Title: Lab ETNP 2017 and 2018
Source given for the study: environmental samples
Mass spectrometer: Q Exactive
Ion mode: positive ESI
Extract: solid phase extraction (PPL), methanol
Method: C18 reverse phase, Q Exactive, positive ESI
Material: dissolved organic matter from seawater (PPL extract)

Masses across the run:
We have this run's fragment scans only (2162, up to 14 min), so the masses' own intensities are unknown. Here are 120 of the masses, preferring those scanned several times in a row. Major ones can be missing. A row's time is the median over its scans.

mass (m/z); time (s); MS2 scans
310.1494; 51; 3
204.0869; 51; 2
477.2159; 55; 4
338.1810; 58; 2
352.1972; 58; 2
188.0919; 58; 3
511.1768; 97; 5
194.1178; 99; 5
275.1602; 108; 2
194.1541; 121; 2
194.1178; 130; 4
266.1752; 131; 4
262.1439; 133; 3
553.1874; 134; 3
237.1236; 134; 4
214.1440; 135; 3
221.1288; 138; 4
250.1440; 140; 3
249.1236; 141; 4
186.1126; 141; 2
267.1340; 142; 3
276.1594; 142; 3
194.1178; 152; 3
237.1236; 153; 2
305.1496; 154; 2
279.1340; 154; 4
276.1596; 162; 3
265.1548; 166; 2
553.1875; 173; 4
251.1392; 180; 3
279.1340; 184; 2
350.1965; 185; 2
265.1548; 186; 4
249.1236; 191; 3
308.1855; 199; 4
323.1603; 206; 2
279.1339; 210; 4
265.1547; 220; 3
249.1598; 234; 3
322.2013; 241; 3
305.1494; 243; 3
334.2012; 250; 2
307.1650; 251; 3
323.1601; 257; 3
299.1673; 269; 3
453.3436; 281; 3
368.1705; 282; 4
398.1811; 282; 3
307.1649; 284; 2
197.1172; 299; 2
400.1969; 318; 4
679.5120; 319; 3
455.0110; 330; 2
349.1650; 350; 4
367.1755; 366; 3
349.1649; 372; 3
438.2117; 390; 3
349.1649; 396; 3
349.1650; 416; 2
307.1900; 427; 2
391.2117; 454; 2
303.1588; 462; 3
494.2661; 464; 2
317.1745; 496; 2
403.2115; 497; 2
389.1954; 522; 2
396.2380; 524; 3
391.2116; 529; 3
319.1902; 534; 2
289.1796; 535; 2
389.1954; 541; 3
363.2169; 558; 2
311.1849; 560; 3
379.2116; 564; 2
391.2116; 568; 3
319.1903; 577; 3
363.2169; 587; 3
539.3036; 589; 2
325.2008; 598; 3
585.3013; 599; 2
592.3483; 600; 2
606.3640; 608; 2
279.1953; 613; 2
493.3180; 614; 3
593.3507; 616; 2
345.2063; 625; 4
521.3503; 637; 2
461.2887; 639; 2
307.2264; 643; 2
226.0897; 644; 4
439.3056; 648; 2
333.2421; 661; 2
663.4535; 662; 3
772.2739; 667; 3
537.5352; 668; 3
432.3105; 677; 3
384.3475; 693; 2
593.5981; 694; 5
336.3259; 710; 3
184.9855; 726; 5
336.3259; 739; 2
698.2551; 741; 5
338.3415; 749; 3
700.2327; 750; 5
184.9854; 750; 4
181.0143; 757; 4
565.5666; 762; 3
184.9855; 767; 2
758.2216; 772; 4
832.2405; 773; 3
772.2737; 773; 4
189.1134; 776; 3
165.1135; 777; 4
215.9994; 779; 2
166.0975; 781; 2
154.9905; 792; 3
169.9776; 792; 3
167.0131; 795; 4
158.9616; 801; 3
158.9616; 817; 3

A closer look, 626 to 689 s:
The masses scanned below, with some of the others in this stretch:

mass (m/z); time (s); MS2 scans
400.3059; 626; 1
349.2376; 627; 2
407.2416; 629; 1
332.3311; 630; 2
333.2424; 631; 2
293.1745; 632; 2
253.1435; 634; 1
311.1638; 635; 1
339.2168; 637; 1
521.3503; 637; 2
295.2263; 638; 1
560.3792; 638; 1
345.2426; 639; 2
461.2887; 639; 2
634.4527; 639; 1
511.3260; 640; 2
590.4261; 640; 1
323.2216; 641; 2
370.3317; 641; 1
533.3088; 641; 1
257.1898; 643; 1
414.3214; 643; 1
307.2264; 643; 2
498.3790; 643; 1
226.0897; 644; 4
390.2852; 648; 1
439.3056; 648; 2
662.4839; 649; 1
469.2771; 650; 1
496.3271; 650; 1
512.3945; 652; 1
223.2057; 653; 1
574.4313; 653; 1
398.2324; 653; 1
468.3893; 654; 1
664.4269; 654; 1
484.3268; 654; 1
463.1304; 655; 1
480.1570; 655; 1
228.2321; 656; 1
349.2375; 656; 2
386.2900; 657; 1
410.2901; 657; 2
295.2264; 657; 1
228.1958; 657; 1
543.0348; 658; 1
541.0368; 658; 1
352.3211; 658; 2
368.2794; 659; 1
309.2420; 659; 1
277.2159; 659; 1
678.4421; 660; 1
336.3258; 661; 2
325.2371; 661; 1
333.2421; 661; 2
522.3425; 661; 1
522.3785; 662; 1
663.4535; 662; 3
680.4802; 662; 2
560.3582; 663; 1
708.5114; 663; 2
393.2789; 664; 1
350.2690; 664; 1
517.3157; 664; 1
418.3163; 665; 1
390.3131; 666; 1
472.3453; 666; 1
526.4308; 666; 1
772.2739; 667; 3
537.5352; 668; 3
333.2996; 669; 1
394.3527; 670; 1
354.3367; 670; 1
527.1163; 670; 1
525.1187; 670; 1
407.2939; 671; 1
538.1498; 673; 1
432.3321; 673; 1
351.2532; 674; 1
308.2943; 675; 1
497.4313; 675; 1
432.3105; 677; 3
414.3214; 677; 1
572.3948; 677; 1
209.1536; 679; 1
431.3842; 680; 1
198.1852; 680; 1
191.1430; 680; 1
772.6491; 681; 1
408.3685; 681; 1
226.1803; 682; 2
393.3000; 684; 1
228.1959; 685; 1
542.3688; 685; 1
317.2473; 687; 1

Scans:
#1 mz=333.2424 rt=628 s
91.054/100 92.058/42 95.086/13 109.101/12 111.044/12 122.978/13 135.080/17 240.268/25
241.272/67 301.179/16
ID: A weak lead: FA 19:2;O, C19H34O3, [M+Na]+. Estimated probability 0.56.
Peaks:
- 111.044: C6H7O2+
- 109.101: C8H13+
- 95.086: C7H11+
- 91.054: C7H7+

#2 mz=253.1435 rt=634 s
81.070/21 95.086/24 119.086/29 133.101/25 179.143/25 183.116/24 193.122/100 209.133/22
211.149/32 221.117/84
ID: Best ion formula, uncertain: C14H21O4+. Possibly formed in the source. Estimated probability 0.63.
Peaks:
- 221.117: C13H17O3+ (loss of CH4O)
- 193.122: C12H17O2+ (loss of C2H4O2)
- 179.143: C12H19O+ (loss of C2H2O3)
- 119.086: C9H11+ (loss of C5H10O4)
- 95.086: C7H11+ (loss of C7H10O4)
- 81.070: C6H9+ (loss of C8H12O4)

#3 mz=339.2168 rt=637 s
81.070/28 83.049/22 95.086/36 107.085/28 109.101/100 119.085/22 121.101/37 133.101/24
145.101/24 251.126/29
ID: Best ion formula, uncertain: C19H31O5+. Estimated probability 0.81.
Peaks:
- 119.085: C9H11+
- 109.101: C8H13+
- 107.085: C8H11+
- 95.086: C7H11+
- 83.049: C5H7O+
- 81.070: C6H9+

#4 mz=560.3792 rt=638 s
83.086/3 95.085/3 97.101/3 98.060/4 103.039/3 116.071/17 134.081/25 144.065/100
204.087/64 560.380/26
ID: Fragments with one fitting formula: 144.065 C6H10NO3+, 134.081 C5H12NO3+, 116.071 C5H10NO2+. Tentative formulas, best first: C29H54NO9+, score 0.77.

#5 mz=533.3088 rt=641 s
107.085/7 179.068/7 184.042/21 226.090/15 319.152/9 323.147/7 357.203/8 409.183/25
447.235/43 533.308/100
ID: Likely formula C28H46O8 ([M+Na]+, ion C28H46NaO8+). This ion alone may not settle the call. Estimated probability 0.87.
Peaks:
- 533.308: precursor
- 447.235: C23H36NaO7+ (loss of C5H10O)
- 409.183: C19H30NaO8+ (loss of C9H16)
- 357.203: C20H30NaO4+ (loss of C8H16O4)
- 323.147: C15H24NaO6+
- 319.152: C16H24NaO5+
- 179.068: C8H12NaO3+
- 107.085: C8H11+

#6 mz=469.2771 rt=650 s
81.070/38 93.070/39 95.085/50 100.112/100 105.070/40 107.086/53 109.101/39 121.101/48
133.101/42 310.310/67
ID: Fragments with one fitting formula: 109.101 C8H13+, 107.086 C8H11+, 105.070 C8H9+, 100.112 C6H14N+, 95.085 C7H11+, 93.070 C7H9+, 81.070 C6H9+.

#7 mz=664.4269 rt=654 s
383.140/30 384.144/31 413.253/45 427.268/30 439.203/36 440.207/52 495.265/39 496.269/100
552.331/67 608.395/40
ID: Unassigned.

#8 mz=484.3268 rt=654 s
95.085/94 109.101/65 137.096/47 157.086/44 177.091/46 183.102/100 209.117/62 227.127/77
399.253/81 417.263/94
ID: Likely formula C26H42O7 ([M+NH4]+, ion C26H46NO7+). Estimated probability 0.98.
Peaks:
- 417.263: C25H37O5+
- 399.253: C25H35O4+
- 227.127: C12H19O4+
- 209.117: C12H17O3+
- 183.102: C10H15O3+
- 177.091: C11H13O2+
- 157.086: C8H13O3+
- 137.096: C9H13O+
- 109.101: C8H13+
- 95.085: C7H11+

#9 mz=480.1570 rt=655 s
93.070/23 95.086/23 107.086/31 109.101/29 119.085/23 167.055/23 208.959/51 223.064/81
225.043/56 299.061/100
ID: Reads as siloxane background ion. Estimated probability 0.68.

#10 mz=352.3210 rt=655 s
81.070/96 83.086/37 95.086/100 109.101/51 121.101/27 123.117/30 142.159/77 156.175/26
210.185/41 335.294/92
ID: Composition C22H42NO2+; not identified further. Estimated probability 0.93.
Peaks:
- 335.294: C22H39O2+ (loss of NH3)
- 210.185: C13H24NO+ (loss of C9H18O)
- 156.175: C10H22N+ (loss of C12H20O2)
- 142.159: C9H20N+
- 123.117: C9H15+
- 109.101: C8H13+
- 95.086: C7H11+
- 83.086: C6H11+
- 81.070: C6H9+

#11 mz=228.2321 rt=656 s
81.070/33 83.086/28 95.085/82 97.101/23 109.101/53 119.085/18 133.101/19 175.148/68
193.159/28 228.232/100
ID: Composition C14H30NO+; not identified further. Estimated probability 0.97.
Peaks:
- 228.232: precursor
- 109.101: C8H13+
- 97.101: C7H13+ (loss of C7H17NO)
- 95.085: C7H11+
- 83.086: C6H11+ (loss of C8H19NO)
- 81.070: C6H9+

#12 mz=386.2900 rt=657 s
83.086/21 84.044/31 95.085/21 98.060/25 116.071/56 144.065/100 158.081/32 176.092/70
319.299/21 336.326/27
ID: Likely formula C21H39NO5 ([M+H]+, ion C21H40NO5+). Estimated probability 0.98.
Candidates for C21H39NO5 [M+H]+, with the chance of each:
- dimethyl 2-(tetradecanoylamino)pentanedioate, CCCCCCCCCCCCCC(=O)NC(CCC(=O)OC)C(=O)OC 21%
- none of these 79%
Peaks:
- 176.092: C7H14NO4+
- 158.081: C7H12NO3+
- 144.065: C6H10NO3+
- 116.071: C5H10NO2+
- 98.060: C5H8NO+
- 95.085: C7H11+
- 84.044: C4H6NO+
- 83.086: C6H11+

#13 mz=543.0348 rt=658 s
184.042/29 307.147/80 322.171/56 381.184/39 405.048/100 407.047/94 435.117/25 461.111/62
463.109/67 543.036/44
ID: Unknown.

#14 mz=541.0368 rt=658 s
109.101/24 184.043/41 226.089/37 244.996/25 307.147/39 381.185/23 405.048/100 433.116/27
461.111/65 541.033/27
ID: Fragments with one fitting formula: 109.101 C8H13+.

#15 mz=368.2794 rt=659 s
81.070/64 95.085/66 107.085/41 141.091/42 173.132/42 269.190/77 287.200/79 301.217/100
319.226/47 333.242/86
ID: Likely formula C21H34O4 ([M+NH4]+, ion C21H38NO4+). Estimated probability 0.97.
Peaks:
- 333.242: C21H33O3+ (loss of H2O + NH3)
- 319.226: C20H31O3+
- 301.217: C20H29O2+
- 287.200: C19H27O2+
- 269.190: C19H25O+
- 173.132: C13H17+
- 141.091: C8H13O2+
- 107.085: C8H11+
- 95.085: C7H11+
- 81.070: C6H9+

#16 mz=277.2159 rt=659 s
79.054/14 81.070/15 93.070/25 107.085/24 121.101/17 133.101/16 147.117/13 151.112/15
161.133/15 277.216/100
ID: Composition C18H29O2+; not identified further. Estimated probability 1.00.
Peaks:
- 277.216: precursor
- 161.133: C12H17+ (loss of C6H12O2)
- 151.112: C10H15O+ (loss of C8H14O)
- 147.117: C11H15+ (loss of C7H14O2)
- 107.085: C8H11+ (loss of C10H18O2)
- 93.070: C7H9+ (loss of C11H20O2)
- 81.070: C6H9+ (loss of C12H20O2)
- 79.054: C6H7+ (loss of C12H22O2)

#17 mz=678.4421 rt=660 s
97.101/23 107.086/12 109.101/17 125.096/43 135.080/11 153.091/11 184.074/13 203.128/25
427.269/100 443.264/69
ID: Likely formula C34H60O12 ([M+NH4]+, ion C34H64NO12+). Estimated probability 0.93.
Candidates for C34H60O12 [M+NH4]+, with the chance of each:
- COC(=O)CCCCCCCC(=O)OCC(COC(=O)CCCCCCCC(OC)OC)OC(=O)CCCCCCCC(=O)OC (in silico) 18%
- none of these 82%
Peaks:
- 443.264: C23H39O8+
- 427.269: C23H39O7+
- 203.128: C10H19O4+
- 153.091: C9H13O2+
- 125.096: C8H13O+
- 109.101: C8H13+
- 107.086: C8H11+
- 97.101: C7H13+

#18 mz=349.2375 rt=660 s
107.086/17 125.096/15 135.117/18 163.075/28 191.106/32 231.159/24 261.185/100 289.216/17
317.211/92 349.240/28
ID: Likely formula C21H32O4 ([M+H]+, ion C21H33O4+). Estimated probability 0.89.
Peaks:
- 349.240: precursor
- 317.211: C20H29O3+ (loss of CH4O)
- 289.216: C19H29O2+ (loss of C2H4O2)
- 261.185: C17H25O2+ (loss of C4H8O2)
- 231.159: C12H23O4+ (loss of C9H10)
- 191.106: C12H15O2+ (loss of C9H18O2)
- 163.075: C10H11O2+ (loss of C11H22O2)
- 135.117: C10H15+
- 125.096: C8H13O+
- 107.086: C8H11+

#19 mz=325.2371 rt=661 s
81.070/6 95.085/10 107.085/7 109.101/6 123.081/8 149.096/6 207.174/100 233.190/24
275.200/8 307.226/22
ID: Composition C19H33O4+; not identified further. Estimated probability 0.98.
Peaks:
- 307.226: C19H31O3+ (loss of H2O)
- 275.200: C18H27O2+
- 233.190: C16H25O+ (loss of C3H8O3)
- 207.174: C14H23O+ (loss of C5H10O3)
- 149.096: C10H13O+ (loss of C9H20O3)
- 123.081: C8H11O+
- 109.101: C8H13+
- 107.085: C8H11+
- 95.085: C7H11+
- 81.070: C6H9+

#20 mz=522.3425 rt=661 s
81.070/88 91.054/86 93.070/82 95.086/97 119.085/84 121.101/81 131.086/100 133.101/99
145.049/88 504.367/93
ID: Best ion formula, uncertain: C29H48NO7+. Estimated probability 0.81.
Peaks:
- 145.049: C6H9O4+
- 131.086: C10H11+
- 119.085: C9H11+
- 95.086: C7H11+
- 93.070: C7H9+
- 91.054: C7H7+
- 81.070: C6H9+

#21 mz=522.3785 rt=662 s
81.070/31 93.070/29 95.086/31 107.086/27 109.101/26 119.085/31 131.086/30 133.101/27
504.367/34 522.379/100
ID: Composition C30H52NO6+; not identified further. Estimated probability 1.00.
Peaks:
- 522.379: precursor
- 504.367: C30H50NO5+ (loss of H2O)
- 131.086: C10H11+
- 119.085: C9H11+
- 109.101: C8H13+
- 107.086: C8H11+
- 95.086: C7H11+
- 93.070: C7H9+
- 81.070: C6H9+

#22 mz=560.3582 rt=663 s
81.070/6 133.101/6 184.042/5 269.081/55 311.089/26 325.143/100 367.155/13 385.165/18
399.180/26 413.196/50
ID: Likely formula C32H46O7 ([M+NH4]+, ion C32H50NO7+). Much of the strong signal is not assigned to this ion.

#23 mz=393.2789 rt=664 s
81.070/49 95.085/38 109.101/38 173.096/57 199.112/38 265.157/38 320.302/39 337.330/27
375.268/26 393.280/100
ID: Best ion formula, uncertain: C27H37O2+. Estimated probability 0.77.
Peaks:
- 393.280: precursor
- 375.268: C27H35O+ (loss of H2O)
- 199.112: C14H15O+ (loss of C13H22O)
- 173.096: C12H13O+
- 109.101: C8H13+
- 95.085: C7H11+
- 81.070: C6H9+

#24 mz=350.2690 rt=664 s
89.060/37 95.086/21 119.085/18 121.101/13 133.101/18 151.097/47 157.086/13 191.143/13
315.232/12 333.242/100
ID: Likely formula C21H32O3 ([M+NH4]+, ion C21H36NO3+). Estimated probability 0.75.
Peaks:
- 333.242: C21H33O3+ (loss of NH3)
- 315.232: C21H31O2+ (loss of H2O + NH3)
- 191.143: C13H19O+ (loss of C8H17NO2)
- 157.086: C8H13O3+ (loss of C13H23N)
- 119.085: C9H11+
- 95.086: C7H11+

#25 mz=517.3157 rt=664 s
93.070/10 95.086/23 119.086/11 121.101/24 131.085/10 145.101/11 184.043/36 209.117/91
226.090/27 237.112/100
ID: Likely formula C30H44O7 ([M+H]+, ion C30H45O7+). Estimated probability 0.71.
Peaks:
- 237.112: C13H17O4+
- 209.117: C12H17O3+
- 131.085: C10H11+
- 119.086: C9H11+
- 95.086: C7H11+
- 93.070: C7H9+

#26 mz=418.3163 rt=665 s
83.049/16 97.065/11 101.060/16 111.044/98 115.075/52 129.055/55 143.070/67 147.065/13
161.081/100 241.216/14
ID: Likely formula C22H40O6 ([M+NH4]+, ion C22H44NO6+). Estimated probability 1.00.
Peaks:
- 241.216: C15H29O2+ (loss of C7H15NO4)
- 161.081: C7H13O4+
- 147.065: C6H11O4+
- 143.070: C7H11O3+
- 129.055: C6H9O3+
- 115.075: C6H11O2+
- 111.044: C6H7O2+
- 101.060: C5H9O2+
- 97.065: C6H9O+
- 83.049: C5H7O+

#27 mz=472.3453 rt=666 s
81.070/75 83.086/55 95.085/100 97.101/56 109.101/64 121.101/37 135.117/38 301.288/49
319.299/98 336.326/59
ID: Likely formula C26H49NO4S ([M+H]+, ion C26H50NO4S+). Estimated probability 0.75.
Peaks:
- 336.326: C22H42NO+ (loss of C4H8O3S)
- 319.299: C22H39O+ (loss of C4H11NO3S)
- 301.288: C22H37+
- 135.117: C10H15+
- 109.101: C8H13+
- 97.101: C7H13+
- 95.085: C7H11+
- 83.086: C6H11+
- 81.070: C6H9+

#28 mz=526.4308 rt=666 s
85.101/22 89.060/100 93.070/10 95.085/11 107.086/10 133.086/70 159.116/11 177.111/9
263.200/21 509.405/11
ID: Likely formula C27H56O8 ([M+NH4]+, ion C27H60NO8+). Estimated probability 0.91. Class: Organooxygen compounds.
Peaks:
- 509.405: C27H57O8+ (loss of NH3)
- 263.200: C17H27O2+
- 159.116: C12H15+
- 107.086: C8H11+
- 95.085: C7H11+
- 93.070: C7H9+
- 85.101: C6H13+

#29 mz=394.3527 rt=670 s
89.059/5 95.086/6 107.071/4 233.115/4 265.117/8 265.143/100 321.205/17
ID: Composition C21H48NO5+; not identified further. A better scan would help confirm this. Much of the strong signal is not assigned to this ion.

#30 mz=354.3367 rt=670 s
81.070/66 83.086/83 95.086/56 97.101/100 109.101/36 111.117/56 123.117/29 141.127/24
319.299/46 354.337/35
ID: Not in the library, but it fragments like a known compound (NCCCCCCCCCCCCCCCC(=O)C1CCCCC1) offset by +15.9949 = +O. 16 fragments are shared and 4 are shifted. So [M+H]+ of C22H43NO2. The formula is firmer than the structure.
Peaks:
- 354.337: precursor
- 319.299: C22H39O+ (loss of H2O + NH3)
- 141.127: C9H17O+
- 123.117: C9H15+
- 111.117: C8H15+
- 109.101: C8H13+
- 97.101: C7H13+
- 95.086: C7H11+
- 83.086: C6H11+
- 81.070: C6H9+

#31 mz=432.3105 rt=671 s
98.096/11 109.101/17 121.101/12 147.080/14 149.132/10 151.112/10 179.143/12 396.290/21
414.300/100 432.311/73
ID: Composition C26H42NO4+; not identified further. Estimated probability 1.00.
Peaks:
- 432.311: precursor
- 414.300: C26H40NO3+ (loss of H2O)
- 396.290: C26H38NO2+ (loss of 2 H2O)
- 179.143: C12H19O+
- 151.112: C10H15O+
- 149.132: C11H17+
- 147.080: C10H11O+
- 109.101: C8H13+
- 98.096: C6H12N+

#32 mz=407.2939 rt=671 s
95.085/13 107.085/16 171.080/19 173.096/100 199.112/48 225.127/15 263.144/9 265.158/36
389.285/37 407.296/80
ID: Composition C28H39O2+; not identified further. Estimated probability 0.97.
Peaks:
- 407.296: precursor
- 389.285: C28H37O+ (loss of H2O)
- 265.158: C19H21O+ (loss of C9H18O)
- 263.144: C19H19O+ (loss of C9H20O)
- 225.127: C16H17O+ (loss of C12H22O)
- 199.112: C14H15O+
- 173.096: C12H13O+
- 171.080: C12H11O+
- 107.085: C8H11+
- 95.085: C7H11+

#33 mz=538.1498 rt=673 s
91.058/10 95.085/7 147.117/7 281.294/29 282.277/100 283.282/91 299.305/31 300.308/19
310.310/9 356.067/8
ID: Fragments with one fitting formula: 147.117 C11H15+, 95.085 C7H11+.

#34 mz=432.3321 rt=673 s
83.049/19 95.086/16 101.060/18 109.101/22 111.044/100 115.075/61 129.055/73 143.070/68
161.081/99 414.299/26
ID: Likely formula C23H42O6 ([M+NH4]+, ion C23H46NO6+). Estimated probability 0.99. Class: Fatty Acyls.
Peaks:
- 161.081: C7H13O4+
- 143.070: C7H11O3+
- 129.055: C6H9O3+
- 115.075: C6H11O2+
- 111.044: C6H7O2+
- 109.101: C8H13+
- 101.060: C5H9O2+
- 95.086: C7H11+
- 83.049: C5H7O+

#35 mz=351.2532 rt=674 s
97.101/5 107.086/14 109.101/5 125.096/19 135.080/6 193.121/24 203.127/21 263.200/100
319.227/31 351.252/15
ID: Likely formula C21H34O4 ([M+H]+, ion C21H35O4+). Estimated probability 0.82.
Peaks:
- 351.252: precursor
- 319.227: C20H31O3+ (loss of CH4O)
- 263.200: C17H27O2+ (loss of C4H8O2)
- 203.127: C10H19O4+ (loss of C11H16)
- 193.121: C12H17O2+ (loss of C9H18O2)
- 125.096: C8H13O+
- 109.101: C8H13+
- 107.086: C8H11+
- 97.101: C7H13+

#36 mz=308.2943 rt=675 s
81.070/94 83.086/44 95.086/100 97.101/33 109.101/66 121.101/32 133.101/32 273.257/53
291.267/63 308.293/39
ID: Likely formula C20H37NO ([M+H]+, ion C20H38NO+). Estimated probability 0.88.
Peaks:
- 308.293: precursor
- 291.267: C20H35O+ (loss of NH3)
- 273.257: C20H33+ (loss of H2O + NH3)
- 109.101: C8H13+ (loss of C12H25NO)
- 97.101: C7H13+
- 95.086: C7H11+
- 83.086: C6H11+
- 81.070: C6H9+

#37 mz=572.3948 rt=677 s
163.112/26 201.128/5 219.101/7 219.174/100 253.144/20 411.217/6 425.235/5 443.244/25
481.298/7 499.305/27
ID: Likely formula C34H50O6 ([M+NH4]+, ion C34H54NO6+). Estimated probability 0.89. Class: Benzene and substituted derivatives.
Peaks:
- 499.305: C30H43O6+ (loss of C4H11N)
- 443.244: C26H35O6+ (loss of C8H19N)
- 253.144: C14H21O4+
- 219.174: C15H23O+
- 219.101: C13H15O3+
- 163.112: C11H15O+

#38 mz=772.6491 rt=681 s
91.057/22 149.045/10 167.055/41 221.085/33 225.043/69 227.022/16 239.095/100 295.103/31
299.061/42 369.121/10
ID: Reads as siloxane background ion. Estimated probability 0.95.

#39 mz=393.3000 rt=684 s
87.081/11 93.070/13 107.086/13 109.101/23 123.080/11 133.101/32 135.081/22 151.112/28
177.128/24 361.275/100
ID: Composition C24H41O4+; not identified further. Estimated probability 0.94.
Peaks:
- 361.275: C23H37O3+ (loss of CH4O)
- 177.128: C12H17O+
- 151.112: C10H15O+
- 123.080: C8H11O+
- 109.101: C8H13+
- 107.086: C8H11+
- 93.070: C7H9+
- 87.081: C5H11O+

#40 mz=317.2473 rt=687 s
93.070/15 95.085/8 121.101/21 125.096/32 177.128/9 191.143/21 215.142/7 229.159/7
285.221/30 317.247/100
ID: Likely formula C21H32O2 ([M+H]+, ion C21H33O2+). Estimated probability 0.71.
Peaks:
- 317.247: precursor
- 285.221: C20H29O+ (loss of CH4O)
- 229.159: C16H21O+ (loss of C5H12O)
- 215.142: C15H19O+ (loss of C6H14O)
- 191.143: C13H19O+ (loss of C8H14O)
- 177.128: C12H17O+ (loss of C9H16O)
- 125.096: C8H13O+ (loss of C13H20O)
- 95.085: C7H11+
- 93.070: C7H9+

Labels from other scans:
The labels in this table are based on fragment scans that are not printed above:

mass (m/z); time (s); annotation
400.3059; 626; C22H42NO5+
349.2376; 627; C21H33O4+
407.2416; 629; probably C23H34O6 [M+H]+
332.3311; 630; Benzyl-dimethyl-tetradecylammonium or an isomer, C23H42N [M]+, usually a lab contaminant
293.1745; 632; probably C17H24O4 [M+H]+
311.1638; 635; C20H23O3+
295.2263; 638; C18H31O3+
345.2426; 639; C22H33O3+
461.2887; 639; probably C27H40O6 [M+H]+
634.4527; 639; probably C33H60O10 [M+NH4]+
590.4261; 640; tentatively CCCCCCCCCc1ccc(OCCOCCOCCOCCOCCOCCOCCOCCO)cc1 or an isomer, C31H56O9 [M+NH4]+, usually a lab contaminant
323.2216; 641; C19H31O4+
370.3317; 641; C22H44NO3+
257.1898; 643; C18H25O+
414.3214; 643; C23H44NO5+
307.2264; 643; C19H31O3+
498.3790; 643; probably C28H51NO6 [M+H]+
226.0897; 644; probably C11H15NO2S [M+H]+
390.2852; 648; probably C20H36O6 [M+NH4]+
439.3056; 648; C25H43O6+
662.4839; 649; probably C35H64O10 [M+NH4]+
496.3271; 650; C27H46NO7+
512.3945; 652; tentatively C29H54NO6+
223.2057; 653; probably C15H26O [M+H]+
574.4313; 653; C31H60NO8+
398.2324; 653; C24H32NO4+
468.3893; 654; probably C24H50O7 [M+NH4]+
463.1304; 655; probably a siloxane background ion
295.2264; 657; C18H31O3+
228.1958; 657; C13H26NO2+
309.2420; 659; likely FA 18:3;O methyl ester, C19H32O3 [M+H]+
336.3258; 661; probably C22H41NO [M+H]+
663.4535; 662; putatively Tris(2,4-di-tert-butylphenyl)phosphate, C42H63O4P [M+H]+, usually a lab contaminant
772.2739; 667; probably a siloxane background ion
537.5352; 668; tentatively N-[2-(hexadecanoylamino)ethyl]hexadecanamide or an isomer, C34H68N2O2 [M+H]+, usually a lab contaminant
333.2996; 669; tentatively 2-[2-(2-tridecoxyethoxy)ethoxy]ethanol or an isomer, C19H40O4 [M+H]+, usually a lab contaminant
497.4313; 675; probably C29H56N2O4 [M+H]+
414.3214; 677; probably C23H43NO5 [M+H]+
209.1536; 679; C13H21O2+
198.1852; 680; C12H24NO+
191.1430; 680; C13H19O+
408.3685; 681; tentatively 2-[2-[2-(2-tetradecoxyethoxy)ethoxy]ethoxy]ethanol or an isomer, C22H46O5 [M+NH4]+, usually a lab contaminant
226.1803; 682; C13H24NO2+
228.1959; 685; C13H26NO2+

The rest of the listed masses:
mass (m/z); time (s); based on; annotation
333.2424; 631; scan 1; tentatively FA 19:2;O, C19H34O3 [M+Na]+
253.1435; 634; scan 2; tentatively C14H21O4+
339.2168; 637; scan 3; tentatively C19H31O5+
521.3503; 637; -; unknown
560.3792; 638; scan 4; unknown
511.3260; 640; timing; probably [M+H]+ of the molecule that gives 533.3088 (C28H46O8)
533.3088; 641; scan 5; probably C28H46O8 [M+Na]+
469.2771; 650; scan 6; unknown
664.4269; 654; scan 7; unknown
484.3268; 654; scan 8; probably C26H42O7 [M+NH4]+
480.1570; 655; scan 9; probably a siloxane background ion
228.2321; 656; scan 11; C14H30NO+
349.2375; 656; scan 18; probably C21H32O4 [M+H]+
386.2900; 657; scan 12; probably C21H39NO5 [M+H]+
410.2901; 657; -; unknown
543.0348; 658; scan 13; unknown
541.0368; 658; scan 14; unknown
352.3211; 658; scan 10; C22H42NO2+
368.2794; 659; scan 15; probably C21H34O4 [M+NH4]+
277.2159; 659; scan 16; C18H29O2+
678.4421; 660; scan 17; probably C34H60O12 [M+NH4]+
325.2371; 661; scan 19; C19H33O4+
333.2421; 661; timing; probably [M+H]+ of the molecule that gives 350.2690 (C21H32O3)
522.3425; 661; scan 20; tentatively C29H48NO7+
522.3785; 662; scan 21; C30H52NO6+
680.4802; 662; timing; probably [M+NH4]+ of the molecule that gives 663.4535 (putatively Tris(2,4-di-tert-butylphenyl)phosphate), usually a lab contaminant
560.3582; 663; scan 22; probably C32H46O7 [M+NH4]+ (the spectrum may be mixed)
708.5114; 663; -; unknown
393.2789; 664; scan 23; tentatively C27H37O2+
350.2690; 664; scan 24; probably C21H32O3 [M+NH4]+
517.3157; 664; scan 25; probably C30H44O7 [M+H]+
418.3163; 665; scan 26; probably C22H40O6 [M+NH4]+
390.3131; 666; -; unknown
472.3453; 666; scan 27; probably C26H49NO4S [M+H]+
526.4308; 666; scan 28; probably C27H56O8 [M+NH4]+
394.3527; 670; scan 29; probably C21H48NO5+ (the spectrum may be mixed)
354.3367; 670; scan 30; probably C22H43NO2 [M+H]+
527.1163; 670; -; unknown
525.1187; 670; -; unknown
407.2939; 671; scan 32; C28H39O2+
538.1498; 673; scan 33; unknown
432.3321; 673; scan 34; probably C23H42O6 [M+NH4]+
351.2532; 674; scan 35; probably C21H34O4 [M+H]+
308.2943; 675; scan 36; probably C20H37NO [M+H]+
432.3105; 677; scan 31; C26H42NO4+
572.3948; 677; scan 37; probably C34H50O6 [M+NH4]+
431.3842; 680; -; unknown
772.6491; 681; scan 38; probably a siloxane background ion
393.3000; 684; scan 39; C24H41O4+
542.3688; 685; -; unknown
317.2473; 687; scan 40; probably C21H32O2 [M+H]+

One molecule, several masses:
- At 641 s, 2 masses probably come from one molecule, C28H46O8: 533.3088 [M+Na]+ and 511.3260 [M+H]+.
- At 662 s, 2 masses probably come from one molecule, putatively Tris(2,4-di-tert-butylphenyl)phosphate (C42H63O4P), usually a lab contaminant: 663.4535 [M+H]+ and 680.4802 [M+NH4]+.
- At 664 s, 2 masses probably come from one molecule, C21H32O3: 350.2690 [M+NH4]+ and 333.2421 [M+H]+.